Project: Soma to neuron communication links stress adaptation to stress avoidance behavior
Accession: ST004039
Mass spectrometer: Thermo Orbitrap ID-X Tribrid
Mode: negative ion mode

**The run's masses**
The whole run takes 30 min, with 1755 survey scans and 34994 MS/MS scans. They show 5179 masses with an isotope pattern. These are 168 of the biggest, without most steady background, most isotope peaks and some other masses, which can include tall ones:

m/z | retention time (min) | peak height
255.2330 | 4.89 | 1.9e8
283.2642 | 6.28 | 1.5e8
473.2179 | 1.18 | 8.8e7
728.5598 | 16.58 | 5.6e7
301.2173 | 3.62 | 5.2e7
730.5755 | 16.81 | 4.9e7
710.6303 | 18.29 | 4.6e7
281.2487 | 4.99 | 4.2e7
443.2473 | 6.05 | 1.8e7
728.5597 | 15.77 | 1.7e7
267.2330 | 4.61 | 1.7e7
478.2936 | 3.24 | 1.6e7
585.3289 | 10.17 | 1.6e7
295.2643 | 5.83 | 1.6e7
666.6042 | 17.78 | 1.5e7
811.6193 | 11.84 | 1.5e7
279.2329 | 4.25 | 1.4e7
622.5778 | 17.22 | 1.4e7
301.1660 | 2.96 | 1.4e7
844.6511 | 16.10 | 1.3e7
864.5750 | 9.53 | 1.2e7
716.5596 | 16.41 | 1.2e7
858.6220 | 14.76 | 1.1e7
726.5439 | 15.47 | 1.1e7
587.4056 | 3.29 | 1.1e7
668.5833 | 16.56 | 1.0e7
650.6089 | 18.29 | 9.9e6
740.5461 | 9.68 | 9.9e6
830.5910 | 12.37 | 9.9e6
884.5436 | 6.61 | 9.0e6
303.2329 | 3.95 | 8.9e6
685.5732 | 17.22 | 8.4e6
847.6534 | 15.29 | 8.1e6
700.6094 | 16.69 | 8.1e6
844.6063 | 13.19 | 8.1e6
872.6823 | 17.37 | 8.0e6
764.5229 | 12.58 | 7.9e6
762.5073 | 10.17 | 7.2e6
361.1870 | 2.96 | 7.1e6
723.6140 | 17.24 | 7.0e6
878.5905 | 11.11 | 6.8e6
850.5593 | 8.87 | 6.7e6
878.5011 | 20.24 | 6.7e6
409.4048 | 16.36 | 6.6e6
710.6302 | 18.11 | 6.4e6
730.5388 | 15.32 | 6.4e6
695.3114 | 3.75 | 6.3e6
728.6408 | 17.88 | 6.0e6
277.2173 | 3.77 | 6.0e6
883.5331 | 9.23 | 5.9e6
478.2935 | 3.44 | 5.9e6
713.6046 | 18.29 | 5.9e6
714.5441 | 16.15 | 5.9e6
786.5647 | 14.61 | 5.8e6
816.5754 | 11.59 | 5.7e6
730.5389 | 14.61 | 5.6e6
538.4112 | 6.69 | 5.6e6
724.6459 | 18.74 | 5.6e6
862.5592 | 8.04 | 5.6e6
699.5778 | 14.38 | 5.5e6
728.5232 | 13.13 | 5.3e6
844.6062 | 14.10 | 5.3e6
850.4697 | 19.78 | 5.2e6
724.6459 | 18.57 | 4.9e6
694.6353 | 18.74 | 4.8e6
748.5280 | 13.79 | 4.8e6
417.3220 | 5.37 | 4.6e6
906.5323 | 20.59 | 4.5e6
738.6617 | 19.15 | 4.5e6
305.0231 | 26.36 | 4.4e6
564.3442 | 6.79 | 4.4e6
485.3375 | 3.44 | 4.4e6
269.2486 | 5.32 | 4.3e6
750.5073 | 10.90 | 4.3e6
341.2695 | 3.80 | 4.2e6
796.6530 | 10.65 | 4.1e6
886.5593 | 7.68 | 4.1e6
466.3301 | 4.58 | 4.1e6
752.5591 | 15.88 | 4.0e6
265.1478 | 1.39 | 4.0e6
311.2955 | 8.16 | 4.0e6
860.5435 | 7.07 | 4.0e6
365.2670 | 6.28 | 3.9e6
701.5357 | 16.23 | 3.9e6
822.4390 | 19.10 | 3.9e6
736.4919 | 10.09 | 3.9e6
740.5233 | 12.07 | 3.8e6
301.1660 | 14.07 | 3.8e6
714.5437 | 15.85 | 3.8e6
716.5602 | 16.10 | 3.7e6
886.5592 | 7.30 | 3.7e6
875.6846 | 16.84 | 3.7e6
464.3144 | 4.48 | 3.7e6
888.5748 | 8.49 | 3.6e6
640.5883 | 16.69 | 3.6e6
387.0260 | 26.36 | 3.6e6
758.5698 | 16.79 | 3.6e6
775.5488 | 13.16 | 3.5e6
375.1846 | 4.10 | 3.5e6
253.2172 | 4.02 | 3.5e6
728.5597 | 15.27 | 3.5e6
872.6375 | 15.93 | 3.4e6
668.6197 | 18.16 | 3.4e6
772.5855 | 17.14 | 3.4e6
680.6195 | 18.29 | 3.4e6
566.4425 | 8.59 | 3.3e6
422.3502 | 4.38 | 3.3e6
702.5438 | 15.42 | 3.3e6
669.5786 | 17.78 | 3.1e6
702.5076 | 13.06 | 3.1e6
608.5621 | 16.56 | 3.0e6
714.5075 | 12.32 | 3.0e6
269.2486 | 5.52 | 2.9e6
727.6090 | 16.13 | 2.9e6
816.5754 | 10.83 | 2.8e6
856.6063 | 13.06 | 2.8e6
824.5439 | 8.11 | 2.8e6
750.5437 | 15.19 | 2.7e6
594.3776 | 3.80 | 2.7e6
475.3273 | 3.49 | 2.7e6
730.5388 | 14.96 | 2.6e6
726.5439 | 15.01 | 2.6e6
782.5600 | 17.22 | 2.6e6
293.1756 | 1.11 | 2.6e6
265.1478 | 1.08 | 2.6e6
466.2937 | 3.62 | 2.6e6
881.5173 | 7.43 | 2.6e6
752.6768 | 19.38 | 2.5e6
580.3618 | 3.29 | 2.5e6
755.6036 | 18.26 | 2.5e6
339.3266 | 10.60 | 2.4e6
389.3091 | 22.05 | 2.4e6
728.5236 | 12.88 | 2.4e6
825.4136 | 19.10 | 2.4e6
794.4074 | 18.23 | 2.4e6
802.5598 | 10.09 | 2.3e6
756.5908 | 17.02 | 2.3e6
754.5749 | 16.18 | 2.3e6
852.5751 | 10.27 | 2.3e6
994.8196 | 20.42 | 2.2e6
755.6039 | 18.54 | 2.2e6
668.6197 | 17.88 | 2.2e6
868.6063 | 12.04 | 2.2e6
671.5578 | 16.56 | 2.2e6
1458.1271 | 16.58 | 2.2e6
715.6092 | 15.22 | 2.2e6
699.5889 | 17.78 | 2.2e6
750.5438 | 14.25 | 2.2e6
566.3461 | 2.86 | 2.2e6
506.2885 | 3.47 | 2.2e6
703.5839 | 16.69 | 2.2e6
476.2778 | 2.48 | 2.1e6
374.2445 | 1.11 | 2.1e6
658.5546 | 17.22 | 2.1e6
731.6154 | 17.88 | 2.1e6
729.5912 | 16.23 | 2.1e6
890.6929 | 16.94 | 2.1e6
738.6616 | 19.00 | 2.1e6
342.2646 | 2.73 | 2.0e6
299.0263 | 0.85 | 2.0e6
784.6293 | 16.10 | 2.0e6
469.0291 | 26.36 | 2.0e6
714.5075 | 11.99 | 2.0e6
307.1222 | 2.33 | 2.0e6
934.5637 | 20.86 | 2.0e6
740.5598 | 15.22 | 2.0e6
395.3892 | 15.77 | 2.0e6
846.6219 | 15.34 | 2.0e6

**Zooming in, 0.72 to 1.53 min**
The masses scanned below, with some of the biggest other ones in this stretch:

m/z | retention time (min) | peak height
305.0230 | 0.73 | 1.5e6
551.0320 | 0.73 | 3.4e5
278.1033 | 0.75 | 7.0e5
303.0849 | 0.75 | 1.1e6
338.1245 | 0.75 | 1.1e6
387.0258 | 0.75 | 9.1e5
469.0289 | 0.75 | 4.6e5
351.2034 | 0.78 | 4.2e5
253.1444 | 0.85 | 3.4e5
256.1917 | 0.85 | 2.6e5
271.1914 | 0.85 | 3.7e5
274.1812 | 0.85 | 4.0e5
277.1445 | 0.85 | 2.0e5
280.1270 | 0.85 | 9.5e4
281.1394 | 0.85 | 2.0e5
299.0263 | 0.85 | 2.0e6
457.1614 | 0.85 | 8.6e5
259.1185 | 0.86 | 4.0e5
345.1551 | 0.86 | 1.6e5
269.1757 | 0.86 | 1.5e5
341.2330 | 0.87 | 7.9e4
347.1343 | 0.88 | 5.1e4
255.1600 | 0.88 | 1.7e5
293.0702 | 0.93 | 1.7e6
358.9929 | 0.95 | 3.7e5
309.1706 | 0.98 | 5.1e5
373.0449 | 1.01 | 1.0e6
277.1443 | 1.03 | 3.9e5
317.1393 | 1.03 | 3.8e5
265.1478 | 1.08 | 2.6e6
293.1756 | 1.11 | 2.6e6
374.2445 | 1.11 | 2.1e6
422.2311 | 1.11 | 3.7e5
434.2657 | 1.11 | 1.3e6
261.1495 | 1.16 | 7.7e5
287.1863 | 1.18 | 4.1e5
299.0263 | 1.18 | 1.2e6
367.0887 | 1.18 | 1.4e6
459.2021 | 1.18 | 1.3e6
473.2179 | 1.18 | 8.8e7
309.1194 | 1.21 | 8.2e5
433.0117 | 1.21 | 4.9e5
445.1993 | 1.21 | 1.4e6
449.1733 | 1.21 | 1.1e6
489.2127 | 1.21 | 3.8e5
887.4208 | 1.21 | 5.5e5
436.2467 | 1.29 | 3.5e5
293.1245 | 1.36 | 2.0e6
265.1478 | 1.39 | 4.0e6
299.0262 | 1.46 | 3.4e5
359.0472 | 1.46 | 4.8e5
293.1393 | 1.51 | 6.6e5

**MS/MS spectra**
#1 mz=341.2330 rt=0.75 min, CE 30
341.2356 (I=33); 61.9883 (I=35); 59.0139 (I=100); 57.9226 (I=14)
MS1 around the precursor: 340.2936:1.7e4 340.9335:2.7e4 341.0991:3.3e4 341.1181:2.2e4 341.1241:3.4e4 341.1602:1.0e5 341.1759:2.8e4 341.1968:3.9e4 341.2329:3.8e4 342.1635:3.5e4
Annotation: Composition C19H33O5-; not identified further.
Fragment ions: 59.0139 = C2H3O2-; 341.2356 = precursor

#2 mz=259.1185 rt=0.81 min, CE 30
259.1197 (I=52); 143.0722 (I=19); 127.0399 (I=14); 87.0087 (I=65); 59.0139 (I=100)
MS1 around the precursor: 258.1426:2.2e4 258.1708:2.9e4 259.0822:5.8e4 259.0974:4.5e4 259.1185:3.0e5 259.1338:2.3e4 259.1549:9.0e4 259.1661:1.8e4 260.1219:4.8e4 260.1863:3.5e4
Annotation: Composition C12H19O6-; not identified further.
Fragment ions: 59.0139 = C2H3O2-; 87.0087 = C3H3O3-; 127.0399 = C6H7O3-; 143.0722 = C7H11O3-; 259.1197 = precursor

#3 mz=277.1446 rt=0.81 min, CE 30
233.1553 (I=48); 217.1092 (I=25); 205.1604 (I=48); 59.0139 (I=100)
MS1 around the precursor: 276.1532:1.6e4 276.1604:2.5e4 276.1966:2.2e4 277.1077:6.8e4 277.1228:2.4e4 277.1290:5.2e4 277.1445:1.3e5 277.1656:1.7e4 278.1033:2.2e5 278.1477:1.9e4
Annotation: Composition C16H21O4-; not identified further.
Structure candidates for C15H20O2 [M+HCOO]-, most likely first: C=C1C(=O)OC2CC3(C)CCCC(=C)C3CC12 0.20; other 0.80
Fragment ions: 59.0139 = C2H3O2-; 205.1604 = C14H21O- (loss of C2O3); 233.1553 = C15H21O2- (loss of CO2)

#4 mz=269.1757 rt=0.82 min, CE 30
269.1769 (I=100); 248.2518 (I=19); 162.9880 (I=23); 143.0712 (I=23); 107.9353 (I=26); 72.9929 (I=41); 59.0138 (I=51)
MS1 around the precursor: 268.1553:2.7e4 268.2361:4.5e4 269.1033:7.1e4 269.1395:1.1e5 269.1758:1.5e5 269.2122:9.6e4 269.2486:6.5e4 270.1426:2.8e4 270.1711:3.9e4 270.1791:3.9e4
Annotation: Composition C15H25O4-; not identified further.
Fragment ions: 59.0138 = C2H3O2-; 72.9929 = C2HO3-; 143.0712 = C7H11O3-; 269.1769 = precursor

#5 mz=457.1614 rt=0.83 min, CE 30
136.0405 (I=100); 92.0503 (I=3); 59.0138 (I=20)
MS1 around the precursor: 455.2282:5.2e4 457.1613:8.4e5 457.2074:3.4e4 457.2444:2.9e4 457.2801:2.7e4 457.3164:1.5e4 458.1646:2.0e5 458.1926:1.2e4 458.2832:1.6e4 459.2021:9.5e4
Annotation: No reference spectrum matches. Formula candidates: C23H25N2O8-, score 0.82. Top candidate: [M-H]- of C23H26N2O8. Assuming C23H25N2O8-: fragments: 136.0405 C7H6NO2-, 59.0138 C2H3O2-.

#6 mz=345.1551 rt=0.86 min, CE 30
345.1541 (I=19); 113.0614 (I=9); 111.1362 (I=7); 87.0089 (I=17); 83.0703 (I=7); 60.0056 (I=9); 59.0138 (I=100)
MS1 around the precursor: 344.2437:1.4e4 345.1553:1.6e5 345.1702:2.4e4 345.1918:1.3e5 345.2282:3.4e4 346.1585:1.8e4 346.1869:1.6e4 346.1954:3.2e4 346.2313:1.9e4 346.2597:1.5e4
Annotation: Composition C16H25O8-; not identified further.
Fragment ions: 59.0138 = C2H3O2-; 87.0089 = C3H3O3-; 113.0614 = C6H9O2-; 345.1541 = precursor

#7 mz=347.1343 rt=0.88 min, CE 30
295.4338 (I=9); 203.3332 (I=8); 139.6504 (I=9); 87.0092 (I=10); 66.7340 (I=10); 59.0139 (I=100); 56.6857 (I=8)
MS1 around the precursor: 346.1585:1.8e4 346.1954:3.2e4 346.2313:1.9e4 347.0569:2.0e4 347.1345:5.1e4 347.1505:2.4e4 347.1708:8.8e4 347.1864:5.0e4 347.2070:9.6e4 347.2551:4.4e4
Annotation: Composition C15H23O9-; not identified further. This ion alone may not settle the call. The spectrum may be mixed.
Fragment ions: 59.0139 = C2H3O2-; 87.0092 = C3H3O3-

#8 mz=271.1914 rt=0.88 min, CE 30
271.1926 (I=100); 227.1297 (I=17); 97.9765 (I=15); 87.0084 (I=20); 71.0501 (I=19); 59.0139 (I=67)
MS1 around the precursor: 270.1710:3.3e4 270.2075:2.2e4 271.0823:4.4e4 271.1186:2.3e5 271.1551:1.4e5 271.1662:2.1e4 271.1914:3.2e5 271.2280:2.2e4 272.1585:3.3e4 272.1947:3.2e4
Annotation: Composition C15H27O4-; not identified further.
Fragment ions: 59.0139 = C2H3O2-; 71.0501 = C4H7O-; 87.0084 = C3H3O3-; 227.1297 = C12H19O4- (loss of C3H8); 271.1926 = precursor

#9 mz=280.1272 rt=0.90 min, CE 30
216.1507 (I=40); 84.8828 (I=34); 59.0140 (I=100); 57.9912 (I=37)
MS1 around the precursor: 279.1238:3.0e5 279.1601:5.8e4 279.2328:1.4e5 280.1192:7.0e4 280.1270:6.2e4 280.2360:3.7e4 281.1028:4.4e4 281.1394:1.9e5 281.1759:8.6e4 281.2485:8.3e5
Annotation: Composition C15H19O5-; not identified further. What was isolated is the M+1 isotope of that ion. The spectrum may be mixed.

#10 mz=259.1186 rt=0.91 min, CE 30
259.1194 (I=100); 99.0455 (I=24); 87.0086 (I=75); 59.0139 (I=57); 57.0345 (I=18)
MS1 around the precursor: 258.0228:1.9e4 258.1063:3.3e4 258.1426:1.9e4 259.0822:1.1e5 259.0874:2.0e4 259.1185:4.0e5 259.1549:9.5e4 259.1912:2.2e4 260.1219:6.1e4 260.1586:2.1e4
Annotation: Composition C12H19O6-; not identified further.
Fragment ions: 57.0345 = C3H5O-; 59.0139 = C2H3O2-; 87.0086 = C3H3O3-; 99.0455 = C5H7O2-; 259.1194 = precursor

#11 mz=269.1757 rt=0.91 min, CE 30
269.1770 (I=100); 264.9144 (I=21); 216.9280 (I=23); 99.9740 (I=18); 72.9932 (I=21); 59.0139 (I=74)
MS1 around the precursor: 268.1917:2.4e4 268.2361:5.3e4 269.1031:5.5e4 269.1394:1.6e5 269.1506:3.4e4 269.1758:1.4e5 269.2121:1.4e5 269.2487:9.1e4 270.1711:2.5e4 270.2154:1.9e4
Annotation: Composition C15H25O4-; not identified further.
Fragment ions: 59.0139 = C2H3O2-; 72.9932 = C2HO3-; 269.1770 = precursor

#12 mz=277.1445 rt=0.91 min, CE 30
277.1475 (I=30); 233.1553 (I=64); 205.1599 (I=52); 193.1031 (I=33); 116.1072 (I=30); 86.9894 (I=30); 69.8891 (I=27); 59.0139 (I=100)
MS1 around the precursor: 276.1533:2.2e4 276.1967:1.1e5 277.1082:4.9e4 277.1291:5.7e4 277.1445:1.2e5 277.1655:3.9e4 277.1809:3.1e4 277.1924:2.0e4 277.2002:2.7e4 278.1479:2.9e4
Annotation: Composition C16H21O4-; not identified further.
Structure candidates for C15H20O2 [M+HCOO]-, most likely first: C=C1C(=O)OC2CC3(C)CCCC(=C)C3CC12 0.11; other 0.89
Fragment ions: 59.0139 = C2H3O2-; 193.1031 = C15H13-; 205.1599 = C14H21O- (loss of C2O3); 233.1553 = C15H21O2- (loss of CO2); 277.1475 = precursor

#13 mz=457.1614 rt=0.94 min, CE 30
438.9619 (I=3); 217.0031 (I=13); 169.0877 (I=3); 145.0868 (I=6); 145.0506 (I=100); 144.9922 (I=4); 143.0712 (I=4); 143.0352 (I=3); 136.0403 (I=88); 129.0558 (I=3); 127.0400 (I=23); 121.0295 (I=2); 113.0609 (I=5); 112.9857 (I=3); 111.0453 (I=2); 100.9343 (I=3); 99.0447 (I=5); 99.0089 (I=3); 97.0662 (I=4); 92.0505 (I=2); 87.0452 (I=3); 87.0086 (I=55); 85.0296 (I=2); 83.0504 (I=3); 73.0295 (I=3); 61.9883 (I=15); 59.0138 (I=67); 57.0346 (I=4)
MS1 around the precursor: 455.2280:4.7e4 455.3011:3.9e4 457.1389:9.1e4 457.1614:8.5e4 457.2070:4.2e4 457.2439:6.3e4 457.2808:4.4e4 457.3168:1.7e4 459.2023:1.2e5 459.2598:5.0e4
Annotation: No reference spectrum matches. Formula candidates: C23H25N2O8-, score 0.69. Assuming C23H25N2O8-: peaks explained: 145.0868 C7H13O3-, 145.0506 C6H9O4-, 143.0712 C7H11O3-, 136.0403 C7H6NO2-, 127.0400 C6H7O3-, 113.0609 C6H9O2-, 99.0447 C5H7O2-, 97.0662 C6H9O-, 87.0086 C3H3O3-, 59.0138 C2H3O2-, 57.0346 C3H5O-. The spectrum may be mixed.

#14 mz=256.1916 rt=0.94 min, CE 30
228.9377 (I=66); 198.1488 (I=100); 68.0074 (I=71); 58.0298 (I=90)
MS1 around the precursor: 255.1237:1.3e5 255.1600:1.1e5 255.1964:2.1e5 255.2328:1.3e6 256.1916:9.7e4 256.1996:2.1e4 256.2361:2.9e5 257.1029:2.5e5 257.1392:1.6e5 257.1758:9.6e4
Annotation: Composition C14H26NO3-; not identified further. This scan alone may not settle the call. The spectrum may be mixed.

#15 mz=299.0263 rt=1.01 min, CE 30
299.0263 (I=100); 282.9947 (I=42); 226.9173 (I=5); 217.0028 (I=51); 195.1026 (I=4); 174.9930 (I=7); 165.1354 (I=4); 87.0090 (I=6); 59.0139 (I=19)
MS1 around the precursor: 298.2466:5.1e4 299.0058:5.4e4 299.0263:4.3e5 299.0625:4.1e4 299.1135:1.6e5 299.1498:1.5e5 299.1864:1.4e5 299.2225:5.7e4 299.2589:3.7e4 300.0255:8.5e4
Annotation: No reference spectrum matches. No formula scored well. The spectrum may be mixed.

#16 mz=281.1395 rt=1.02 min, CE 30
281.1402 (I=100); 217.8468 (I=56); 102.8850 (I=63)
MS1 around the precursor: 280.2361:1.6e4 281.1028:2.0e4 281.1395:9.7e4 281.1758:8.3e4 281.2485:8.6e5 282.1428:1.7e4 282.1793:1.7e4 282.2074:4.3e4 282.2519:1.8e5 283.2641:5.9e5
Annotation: Ion formula probably C15H21O5-. This scan alone may not settle the call. The spectrum may be mixed.

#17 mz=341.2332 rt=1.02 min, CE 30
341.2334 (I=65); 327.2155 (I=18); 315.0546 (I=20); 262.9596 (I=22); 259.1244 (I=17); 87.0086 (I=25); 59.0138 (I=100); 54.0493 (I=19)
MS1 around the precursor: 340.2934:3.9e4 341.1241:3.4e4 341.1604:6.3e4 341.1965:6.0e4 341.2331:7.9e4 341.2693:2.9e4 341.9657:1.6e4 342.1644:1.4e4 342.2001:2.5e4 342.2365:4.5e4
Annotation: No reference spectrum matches. No formula scored well. The spectrum may be mixed.

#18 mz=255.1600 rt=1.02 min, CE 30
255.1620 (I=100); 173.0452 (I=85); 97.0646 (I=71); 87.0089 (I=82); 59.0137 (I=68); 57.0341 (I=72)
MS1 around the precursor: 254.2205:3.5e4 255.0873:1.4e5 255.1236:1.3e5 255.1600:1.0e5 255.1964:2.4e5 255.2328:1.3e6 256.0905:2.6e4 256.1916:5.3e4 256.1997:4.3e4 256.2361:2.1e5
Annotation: Ion formula probably C14H23O4-. The spectrum may be mixed.
Fragment ions: 57.0341 = C3H5O-; 59.0137 = C2H3O2-; 87.0089 = C3H3O3-; 255.1620 = precursor

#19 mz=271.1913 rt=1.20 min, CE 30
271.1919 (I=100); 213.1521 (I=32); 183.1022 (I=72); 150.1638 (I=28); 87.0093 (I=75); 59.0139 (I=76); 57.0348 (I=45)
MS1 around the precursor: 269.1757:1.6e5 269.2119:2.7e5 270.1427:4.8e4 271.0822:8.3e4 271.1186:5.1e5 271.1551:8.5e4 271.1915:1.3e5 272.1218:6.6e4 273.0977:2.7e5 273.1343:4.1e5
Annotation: Composition C15H27O4-; not identified further.
Fragment ions: 57.0348 = C3H5O-; 59.0139 = C2H3O2-; 87.0093 = C3H3O3-; 183.1022 = C10H15O3- (loss of C5H12O); 271.1919 = precursor

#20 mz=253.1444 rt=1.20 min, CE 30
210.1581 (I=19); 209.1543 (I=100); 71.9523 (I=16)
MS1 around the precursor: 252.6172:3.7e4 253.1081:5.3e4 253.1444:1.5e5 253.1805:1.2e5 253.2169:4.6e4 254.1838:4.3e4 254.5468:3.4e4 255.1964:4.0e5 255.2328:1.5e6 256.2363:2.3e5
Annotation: Ion C14H21O4-, likely [M-H]- of C14H22O4; structure open. The spectrum may be mixed.
Structure candidates for C14H22O4 [M-H]-, most likely first: C=C1C(=O)OC(CCCCCCCC)C1C(=O)O 0.26; 4-methyl-2-octyl-5-oxo-2H-furan-3-carboxylic acid, CCCCCCCCC1OC(=O)C(C)=C1C(=O)O 0.04; other 0.70
Fragment ions: 209.1543 = C13H21O2- (loss of CO2)

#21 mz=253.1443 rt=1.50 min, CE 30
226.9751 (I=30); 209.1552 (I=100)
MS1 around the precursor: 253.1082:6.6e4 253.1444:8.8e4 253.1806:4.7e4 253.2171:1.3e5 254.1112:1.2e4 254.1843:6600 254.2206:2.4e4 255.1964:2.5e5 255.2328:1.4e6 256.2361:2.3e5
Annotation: Ion C14H21O4-, likely [M-H]- of C14H22O4; structure open. This scan alone may not settle the call. The spectrum may be mixed.
Structure candidates for C14H22O4 [M-H]-, most likely first: C=C1C(=O)OC(CCCCCCCC)C1C(=O)O 0.23; 4-methyl-2-octyl-5-oxo-2H-furan-3-carboxylic acid, CCCCCCCCC1OC(=O)C(C)=C1C(=O)O 0.04; other 0.73
Fragment ions: 209.1552 = C13H21O2- (loss of CO2)

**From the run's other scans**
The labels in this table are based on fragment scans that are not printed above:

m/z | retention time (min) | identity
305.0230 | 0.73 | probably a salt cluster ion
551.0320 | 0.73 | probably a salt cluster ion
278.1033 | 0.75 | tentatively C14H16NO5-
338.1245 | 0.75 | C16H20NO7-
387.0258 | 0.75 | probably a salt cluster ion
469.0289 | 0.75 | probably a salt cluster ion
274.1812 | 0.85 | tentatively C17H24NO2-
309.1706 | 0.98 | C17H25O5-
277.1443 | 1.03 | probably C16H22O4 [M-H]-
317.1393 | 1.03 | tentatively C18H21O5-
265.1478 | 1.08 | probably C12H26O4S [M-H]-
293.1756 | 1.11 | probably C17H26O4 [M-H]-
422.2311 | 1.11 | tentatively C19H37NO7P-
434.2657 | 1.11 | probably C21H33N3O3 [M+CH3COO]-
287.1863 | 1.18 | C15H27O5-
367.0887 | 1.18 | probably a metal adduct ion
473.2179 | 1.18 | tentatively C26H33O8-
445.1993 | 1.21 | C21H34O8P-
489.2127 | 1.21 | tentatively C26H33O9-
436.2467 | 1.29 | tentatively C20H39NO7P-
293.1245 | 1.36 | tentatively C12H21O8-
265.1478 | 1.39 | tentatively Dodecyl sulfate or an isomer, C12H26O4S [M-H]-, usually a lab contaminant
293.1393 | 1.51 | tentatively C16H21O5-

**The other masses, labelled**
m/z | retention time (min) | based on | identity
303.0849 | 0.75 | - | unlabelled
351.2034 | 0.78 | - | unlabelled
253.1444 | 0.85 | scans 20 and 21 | probably C14H22O4 [M-H]- (the spectrum may be mixed)
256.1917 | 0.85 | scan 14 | probably C14H26NO3- (the spectrum may be mixed)
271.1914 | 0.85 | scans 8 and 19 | C15H27O4-
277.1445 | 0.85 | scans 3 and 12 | C16H21O4-
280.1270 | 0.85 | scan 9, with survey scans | probably an isotope peak of 279.1237
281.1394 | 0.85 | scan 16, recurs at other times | tentatively C15H21O5- (the spectrum may be mixed) (perhaps background, or a peak's tail)
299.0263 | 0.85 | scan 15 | unlabelled
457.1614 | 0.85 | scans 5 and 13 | unlabelled
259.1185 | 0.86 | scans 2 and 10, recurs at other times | C12H19O6- (perhaps background, or a peak's tail)
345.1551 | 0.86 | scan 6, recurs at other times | C16H25O8- (perhaps background, or a peak's tail)
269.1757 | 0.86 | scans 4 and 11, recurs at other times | C15H25O4- (perhaps background, or a peak's tail)
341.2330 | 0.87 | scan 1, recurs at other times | C19H33O5- (perhaps background, or a peak's tail)
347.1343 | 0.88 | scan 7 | probably C15H23O9- (the spectrum may be mixed)
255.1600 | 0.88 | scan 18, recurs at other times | tentatively C14H23O4- (the spectrum may be mixed) (perhaps background, or a peak's tail)
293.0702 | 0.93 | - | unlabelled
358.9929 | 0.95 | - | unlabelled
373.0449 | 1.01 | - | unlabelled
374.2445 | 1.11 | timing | probably [M-H]- of the molecule that gives 434.2657 (C21H33N3O3)
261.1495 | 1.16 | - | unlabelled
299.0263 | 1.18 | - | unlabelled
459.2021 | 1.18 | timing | probably [M+HCOO]- of the molecule that gives 473.2179 (tentatively C24H30O6)
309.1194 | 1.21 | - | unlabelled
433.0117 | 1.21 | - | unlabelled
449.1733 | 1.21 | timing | probably [M+Cl]- of the molecule that gives 473.2179 (tentatively C24H30O6)
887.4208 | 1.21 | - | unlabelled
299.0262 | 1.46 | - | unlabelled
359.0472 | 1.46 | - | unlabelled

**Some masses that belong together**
- At 1.11 min, 2 masses probably come from one molecule, C21H33N3O3: 434.2657 [M+CH3COO]- and 374.2445 [M-H]-.
- At 1.18 min, 3 masses probably come from one molecule, C24H30O6: 473.2179 [M+CH3COO]-, 459.2021 [M+HCOO]- and 449.1733 [M+Cl]-.